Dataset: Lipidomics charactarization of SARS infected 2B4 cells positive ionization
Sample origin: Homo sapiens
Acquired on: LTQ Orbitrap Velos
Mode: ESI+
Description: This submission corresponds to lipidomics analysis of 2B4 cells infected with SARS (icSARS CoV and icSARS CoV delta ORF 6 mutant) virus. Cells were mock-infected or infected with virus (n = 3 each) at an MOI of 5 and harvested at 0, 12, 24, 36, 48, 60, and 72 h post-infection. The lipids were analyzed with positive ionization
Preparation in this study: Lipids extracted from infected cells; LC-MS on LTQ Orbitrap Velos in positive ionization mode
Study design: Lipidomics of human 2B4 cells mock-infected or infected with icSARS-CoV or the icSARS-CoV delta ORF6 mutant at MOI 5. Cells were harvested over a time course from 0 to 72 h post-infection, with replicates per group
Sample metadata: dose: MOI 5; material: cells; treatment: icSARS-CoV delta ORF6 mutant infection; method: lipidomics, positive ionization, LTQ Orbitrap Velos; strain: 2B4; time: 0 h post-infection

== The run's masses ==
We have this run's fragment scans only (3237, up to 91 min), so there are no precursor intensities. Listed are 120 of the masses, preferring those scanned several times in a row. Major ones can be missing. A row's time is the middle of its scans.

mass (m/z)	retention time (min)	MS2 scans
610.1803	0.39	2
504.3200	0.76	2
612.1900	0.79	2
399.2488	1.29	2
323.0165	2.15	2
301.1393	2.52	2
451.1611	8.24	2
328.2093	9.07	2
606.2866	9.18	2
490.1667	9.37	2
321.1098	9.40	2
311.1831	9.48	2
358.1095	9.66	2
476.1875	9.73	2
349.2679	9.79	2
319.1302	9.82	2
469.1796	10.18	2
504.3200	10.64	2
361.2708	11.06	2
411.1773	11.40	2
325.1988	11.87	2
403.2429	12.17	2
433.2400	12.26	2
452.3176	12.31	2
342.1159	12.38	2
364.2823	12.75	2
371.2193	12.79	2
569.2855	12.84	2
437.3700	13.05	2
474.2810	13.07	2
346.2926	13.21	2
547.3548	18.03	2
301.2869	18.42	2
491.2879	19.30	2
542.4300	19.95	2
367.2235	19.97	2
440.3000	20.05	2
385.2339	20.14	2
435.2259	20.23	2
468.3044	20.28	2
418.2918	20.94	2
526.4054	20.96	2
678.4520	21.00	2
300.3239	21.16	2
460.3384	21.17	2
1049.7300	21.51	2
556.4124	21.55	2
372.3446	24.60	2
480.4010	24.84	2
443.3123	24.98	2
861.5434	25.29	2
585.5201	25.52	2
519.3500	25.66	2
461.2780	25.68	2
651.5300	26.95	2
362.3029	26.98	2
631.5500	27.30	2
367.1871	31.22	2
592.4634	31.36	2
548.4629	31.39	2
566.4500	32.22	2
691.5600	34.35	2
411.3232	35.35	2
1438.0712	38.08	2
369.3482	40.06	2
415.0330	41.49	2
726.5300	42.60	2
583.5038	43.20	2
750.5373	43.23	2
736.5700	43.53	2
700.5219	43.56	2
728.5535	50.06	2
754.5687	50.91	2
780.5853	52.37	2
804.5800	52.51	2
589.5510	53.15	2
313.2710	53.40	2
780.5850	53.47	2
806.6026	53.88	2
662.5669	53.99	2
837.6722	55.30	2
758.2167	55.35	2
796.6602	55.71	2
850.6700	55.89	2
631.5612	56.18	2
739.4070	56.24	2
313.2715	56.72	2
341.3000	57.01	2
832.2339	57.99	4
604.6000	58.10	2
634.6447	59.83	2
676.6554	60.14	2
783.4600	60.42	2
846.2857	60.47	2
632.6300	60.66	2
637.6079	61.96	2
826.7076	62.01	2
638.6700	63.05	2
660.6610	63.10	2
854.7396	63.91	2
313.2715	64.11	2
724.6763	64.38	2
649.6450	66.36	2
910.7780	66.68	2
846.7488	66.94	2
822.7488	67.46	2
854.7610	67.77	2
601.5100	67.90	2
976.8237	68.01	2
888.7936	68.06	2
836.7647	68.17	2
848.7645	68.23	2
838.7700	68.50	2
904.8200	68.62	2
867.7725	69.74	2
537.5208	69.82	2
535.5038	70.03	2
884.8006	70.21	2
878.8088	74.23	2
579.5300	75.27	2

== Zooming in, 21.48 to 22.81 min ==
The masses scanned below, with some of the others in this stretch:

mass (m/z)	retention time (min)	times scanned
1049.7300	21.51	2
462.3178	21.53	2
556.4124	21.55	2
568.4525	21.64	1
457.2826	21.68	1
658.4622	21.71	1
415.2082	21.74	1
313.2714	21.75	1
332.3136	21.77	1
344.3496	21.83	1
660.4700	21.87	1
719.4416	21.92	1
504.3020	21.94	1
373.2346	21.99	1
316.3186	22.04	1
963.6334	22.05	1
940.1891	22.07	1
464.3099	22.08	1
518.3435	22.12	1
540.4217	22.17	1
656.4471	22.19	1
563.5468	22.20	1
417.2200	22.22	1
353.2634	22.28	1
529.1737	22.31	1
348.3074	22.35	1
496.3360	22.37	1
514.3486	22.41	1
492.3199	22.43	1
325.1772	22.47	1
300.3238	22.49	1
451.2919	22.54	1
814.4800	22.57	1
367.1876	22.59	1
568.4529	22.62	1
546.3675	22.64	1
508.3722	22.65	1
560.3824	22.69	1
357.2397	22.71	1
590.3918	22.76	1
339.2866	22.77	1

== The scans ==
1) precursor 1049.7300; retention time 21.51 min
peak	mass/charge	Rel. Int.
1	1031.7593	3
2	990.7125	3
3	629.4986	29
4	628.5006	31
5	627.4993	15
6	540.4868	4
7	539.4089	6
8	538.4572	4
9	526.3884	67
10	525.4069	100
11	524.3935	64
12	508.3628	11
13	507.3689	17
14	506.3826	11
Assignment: Tentative composition C52H109N2O14P2+. What was isolated is the M+2 isotope of that ion.

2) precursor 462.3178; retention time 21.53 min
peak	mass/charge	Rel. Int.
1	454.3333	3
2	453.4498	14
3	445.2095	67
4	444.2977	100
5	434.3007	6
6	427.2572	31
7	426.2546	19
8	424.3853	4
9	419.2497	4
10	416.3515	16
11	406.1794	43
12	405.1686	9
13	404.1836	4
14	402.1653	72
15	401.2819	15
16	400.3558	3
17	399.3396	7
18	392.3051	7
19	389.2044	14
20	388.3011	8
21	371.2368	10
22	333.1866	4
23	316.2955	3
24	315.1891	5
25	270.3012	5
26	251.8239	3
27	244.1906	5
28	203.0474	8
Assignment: Tentative composition C27H44NO5+. A better scan would help confirm this. Some main peaks are unassigned, so the spectrum may be mixed.

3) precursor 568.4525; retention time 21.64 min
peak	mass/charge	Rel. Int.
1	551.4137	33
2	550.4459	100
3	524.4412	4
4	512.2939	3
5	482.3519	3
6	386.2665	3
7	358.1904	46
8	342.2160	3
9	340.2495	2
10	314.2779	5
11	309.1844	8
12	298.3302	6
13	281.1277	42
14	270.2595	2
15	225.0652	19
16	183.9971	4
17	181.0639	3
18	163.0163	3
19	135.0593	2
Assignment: Tentative composition C33H62NO6+.

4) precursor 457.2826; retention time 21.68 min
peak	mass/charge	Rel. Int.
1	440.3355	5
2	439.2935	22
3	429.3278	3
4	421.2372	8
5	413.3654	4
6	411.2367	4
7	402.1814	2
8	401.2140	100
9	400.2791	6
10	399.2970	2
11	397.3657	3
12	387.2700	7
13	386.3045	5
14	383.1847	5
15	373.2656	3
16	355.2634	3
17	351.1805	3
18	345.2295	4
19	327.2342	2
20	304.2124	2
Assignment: Tentative composition C28H42O3P+. This ion alone may not settle the call. Some main peaks are unassigned, so the spectrum may be mixed.

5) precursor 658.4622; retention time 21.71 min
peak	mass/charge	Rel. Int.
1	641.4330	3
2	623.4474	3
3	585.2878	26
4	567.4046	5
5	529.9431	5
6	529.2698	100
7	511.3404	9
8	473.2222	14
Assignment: Ion formula C39H64NO7+; adduct and structure open. A better scan would help confirm this. Some main peaks are unassigned, so the spectrum may be mixed.

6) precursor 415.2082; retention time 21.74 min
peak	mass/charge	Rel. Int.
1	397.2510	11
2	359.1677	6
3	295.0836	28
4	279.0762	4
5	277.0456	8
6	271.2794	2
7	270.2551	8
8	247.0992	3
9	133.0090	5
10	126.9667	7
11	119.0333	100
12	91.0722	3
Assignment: Tentative composition C24H31O6+.
Annotated peaks: m/z 119.0333 C4H7O4+

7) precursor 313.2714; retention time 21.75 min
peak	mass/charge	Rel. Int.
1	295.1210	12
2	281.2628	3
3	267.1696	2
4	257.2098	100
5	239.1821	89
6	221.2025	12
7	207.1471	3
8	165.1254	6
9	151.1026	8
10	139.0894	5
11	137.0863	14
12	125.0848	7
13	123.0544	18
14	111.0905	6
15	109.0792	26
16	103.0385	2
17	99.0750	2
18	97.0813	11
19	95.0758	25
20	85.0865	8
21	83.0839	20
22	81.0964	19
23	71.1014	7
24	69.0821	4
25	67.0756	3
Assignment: Tentative composition C19H37O3+. Some main peaks are unassigned, so the spectrum may be mixed.

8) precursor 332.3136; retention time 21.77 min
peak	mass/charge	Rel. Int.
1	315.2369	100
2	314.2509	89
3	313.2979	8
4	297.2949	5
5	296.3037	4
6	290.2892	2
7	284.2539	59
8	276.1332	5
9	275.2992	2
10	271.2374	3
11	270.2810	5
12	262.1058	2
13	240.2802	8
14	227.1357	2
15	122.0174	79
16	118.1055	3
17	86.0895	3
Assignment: Tentative composition C19H42NO3+. Some main peaks are unassigned, so the spectrum may be mixed.

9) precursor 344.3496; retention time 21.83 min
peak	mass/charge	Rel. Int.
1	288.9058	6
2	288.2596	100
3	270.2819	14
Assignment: Ion formula C21H46NO2+; adduct and structure open. A better scan would help confirm this. Some main peaks are unassigned, so the spectrum may be mixed.

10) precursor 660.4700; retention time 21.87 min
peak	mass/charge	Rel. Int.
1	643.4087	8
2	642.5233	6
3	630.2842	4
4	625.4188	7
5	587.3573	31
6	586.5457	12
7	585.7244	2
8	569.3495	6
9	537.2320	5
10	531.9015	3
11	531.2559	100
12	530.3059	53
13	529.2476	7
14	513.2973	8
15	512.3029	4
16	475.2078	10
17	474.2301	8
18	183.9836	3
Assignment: Tentative composition C39H64NO7+. What was isolated is the M+2 isotope of that ion.

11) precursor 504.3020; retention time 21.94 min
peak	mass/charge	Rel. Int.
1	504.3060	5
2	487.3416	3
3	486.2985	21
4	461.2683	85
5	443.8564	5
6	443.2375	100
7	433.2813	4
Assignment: Ion formula C23H48NNaO7P+; adduct and structure open. A better scan would help confirm this.

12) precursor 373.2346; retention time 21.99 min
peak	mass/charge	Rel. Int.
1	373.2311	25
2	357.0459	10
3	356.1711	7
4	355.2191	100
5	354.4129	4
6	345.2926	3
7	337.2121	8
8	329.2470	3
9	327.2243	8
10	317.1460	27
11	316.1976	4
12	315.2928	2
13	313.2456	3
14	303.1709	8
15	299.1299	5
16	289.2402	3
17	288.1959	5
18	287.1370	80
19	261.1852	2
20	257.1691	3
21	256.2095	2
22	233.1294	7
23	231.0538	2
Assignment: Tentative composition C23H33O4+.

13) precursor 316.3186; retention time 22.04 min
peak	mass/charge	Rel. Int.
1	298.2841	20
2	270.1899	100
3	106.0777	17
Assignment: Tentative composition C19H42NO2+.

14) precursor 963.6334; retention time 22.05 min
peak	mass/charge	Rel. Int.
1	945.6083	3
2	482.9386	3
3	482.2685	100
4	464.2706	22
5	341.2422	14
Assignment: Tentative composition C46H97N2O14P2+. A better scan would help confirm this.

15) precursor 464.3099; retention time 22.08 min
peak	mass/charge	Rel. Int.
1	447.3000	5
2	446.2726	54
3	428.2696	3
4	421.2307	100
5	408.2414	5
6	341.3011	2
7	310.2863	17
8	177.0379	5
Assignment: Ion formula C23H47NO6P+; adduct and structure open. A better scan would help confirm this. Some main peaks are unassigned, so the spectrum may be mixed.

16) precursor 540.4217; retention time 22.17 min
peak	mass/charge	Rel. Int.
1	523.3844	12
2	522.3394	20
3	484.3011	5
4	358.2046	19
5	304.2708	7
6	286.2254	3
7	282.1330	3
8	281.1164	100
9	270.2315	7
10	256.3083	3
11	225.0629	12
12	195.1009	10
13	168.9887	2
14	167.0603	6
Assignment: Tentative composition C31H58NO6+.

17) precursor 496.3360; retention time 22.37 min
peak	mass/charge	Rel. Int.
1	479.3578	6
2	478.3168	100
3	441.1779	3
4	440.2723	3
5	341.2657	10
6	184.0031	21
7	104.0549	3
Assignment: Ion formula C24H51NO7P+; adduct and structure open. A better scan would help confirm this. Some main peaks are unassigned, so the spectrum may be mixed.

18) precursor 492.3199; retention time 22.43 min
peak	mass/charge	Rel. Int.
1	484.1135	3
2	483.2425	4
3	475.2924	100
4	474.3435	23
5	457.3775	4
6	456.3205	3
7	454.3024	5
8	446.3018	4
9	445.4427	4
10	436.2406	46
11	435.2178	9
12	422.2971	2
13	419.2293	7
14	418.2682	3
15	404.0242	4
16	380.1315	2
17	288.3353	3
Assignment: Tentative composition C28H47NO4P+. This ion alone may not settle the call.
Annotated peaks: m/z 475.2924 C28H44O4P+

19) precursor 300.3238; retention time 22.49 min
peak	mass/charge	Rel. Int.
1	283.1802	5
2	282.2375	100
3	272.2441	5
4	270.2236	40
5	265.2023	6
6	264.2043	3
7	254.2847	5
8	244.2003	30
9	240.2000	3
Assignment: Ion formula C19H42NO+; adduct and structure open. A better scan would help confirm this. Some main peaks are unassigned, so the spectrum may be mixed.

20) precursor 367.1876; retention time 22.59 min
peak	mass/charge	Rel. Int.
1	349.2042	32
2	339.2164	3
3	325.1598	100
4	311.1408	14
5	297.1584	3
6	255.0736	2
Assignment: Tentative composition C23H27O4+. A better scan would help confirm this. Some main peaks are unassigned, so the spectrum may be mixed.

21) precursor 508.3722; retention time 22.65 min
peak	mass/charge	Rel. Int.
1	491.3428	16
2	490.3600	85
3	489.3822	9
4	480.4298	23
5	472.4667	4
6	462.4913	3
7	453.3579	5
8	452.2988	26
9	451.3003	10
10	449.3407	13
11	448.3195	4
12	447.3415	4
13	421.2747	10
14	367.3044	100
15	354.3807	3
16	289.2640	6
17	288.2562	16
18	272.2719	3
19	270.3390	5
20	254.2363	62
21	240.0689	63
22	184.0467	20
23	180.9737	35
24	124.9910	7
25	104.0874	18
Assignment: Tentative composition C26H55NO6P+.

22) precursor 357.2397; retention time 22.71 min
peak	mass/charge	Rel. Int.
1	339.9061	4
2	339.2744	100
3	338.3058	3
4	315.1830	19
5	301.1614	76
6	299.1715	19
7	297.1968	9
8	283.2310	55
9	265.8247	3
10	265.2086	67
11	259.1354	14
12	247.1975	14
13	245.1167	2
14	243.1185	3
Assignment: Ion formula C23H33O3+; adduct and structure open. A better scan would help confirm this. Some main peaks are unassigned, so the spectrum may be mixed.

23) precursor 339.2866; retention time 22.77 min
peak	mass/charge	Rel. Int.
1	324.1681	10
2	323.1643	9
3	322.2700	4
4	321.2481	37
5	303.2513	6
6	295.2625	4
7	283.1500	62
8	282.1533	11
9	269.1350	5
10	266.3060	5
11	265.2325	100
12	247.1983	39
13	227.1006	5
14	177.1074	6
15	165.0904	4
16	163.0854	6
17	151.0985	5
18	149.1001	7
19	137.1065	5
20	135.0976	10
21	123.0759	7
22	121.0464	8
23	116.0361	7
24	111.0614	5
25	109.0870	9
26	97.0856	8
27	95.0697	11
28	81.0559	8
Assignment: Tentative composition C21H39O3+. A better scan would help confirm this. Some main peaks are unassigned, so the spectrum may be mixed.

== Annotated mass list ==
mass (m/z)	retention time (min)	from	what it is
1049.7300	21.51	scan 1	perhaps an isotope peak of C52H109N2O14P2+
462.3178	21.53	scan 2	tentatively C27H44NO5+ (the spectrum may be mixed)
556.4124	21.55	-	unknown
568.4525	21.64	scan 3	tentatively C33H62NO6+
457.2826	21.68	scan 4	tentatively C28H42O3P+ (the spectrum may be mixed)
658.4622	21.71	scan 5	probably C39H64NO7+ (the spectrum may be mixed)
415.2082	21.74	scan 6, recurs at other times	tentatively C24H31O6+ (perhaps background, or a peak's tail)
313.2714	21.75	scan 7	tentatively C19H37O3+ (the spectrum may be mixed)
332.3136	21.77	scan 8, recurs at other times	tentatively C19H42NO3+ (the spectrum may be mixed) (perhaps background, or a peak's tail)
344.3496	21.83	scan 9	probably C21H46NO2+ (the spectrum may be mixed)
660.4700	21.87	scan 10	perhaps an isotope peak of C39H64NO7+
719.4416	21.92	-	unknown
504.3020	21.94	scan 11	probably C23H48NNaO7P+
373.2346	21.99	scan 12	tentatively C23H33O4+
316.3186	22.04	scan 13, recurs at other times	tentatively C19H42NO2+ (perhaps background, or a peak's tail)
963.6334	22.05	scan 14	tentatively C46H97N2O14P2+
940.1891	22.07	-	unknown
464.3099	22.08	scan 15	probably C23H47NO6P+ (the spectrum may be mixed)
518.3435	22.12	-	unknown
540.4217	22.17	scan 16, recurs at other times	tentatively C31H58NO6+ (perhaps background, or a peak's tail)
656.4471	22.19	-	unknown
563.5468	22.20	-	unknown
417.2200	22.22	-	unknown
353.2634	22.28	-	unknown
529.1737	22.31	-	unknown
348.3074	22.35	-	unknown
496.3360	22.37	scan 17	probably C24H51NO7P+ (the spectrum may be mixed)
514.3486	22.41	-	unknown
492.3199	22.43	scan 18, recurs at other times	tentatively C28H47NO4P+ (perhaps background, or a peak's tail)
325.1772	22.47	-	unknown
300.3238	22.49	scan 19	probably C19H42NO+ (the spectrum may be mixed)
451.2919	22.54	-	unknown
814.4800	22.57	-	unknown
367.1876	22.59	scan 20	tentatively C23H27O4+ (the spectrum may be mixed)
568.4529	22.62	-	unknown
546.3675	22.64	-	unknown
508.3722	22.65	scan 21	tentatively C26H55NO6P+
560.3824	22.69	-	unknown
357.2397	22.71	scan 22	probably C23H33O3+ (the spectrum may be mixed)
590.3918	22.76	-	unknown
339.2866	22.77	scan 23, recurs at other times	tentatively C21H39O3+ (the spectrum may be mixed) (perhaps background, or a peak's tail)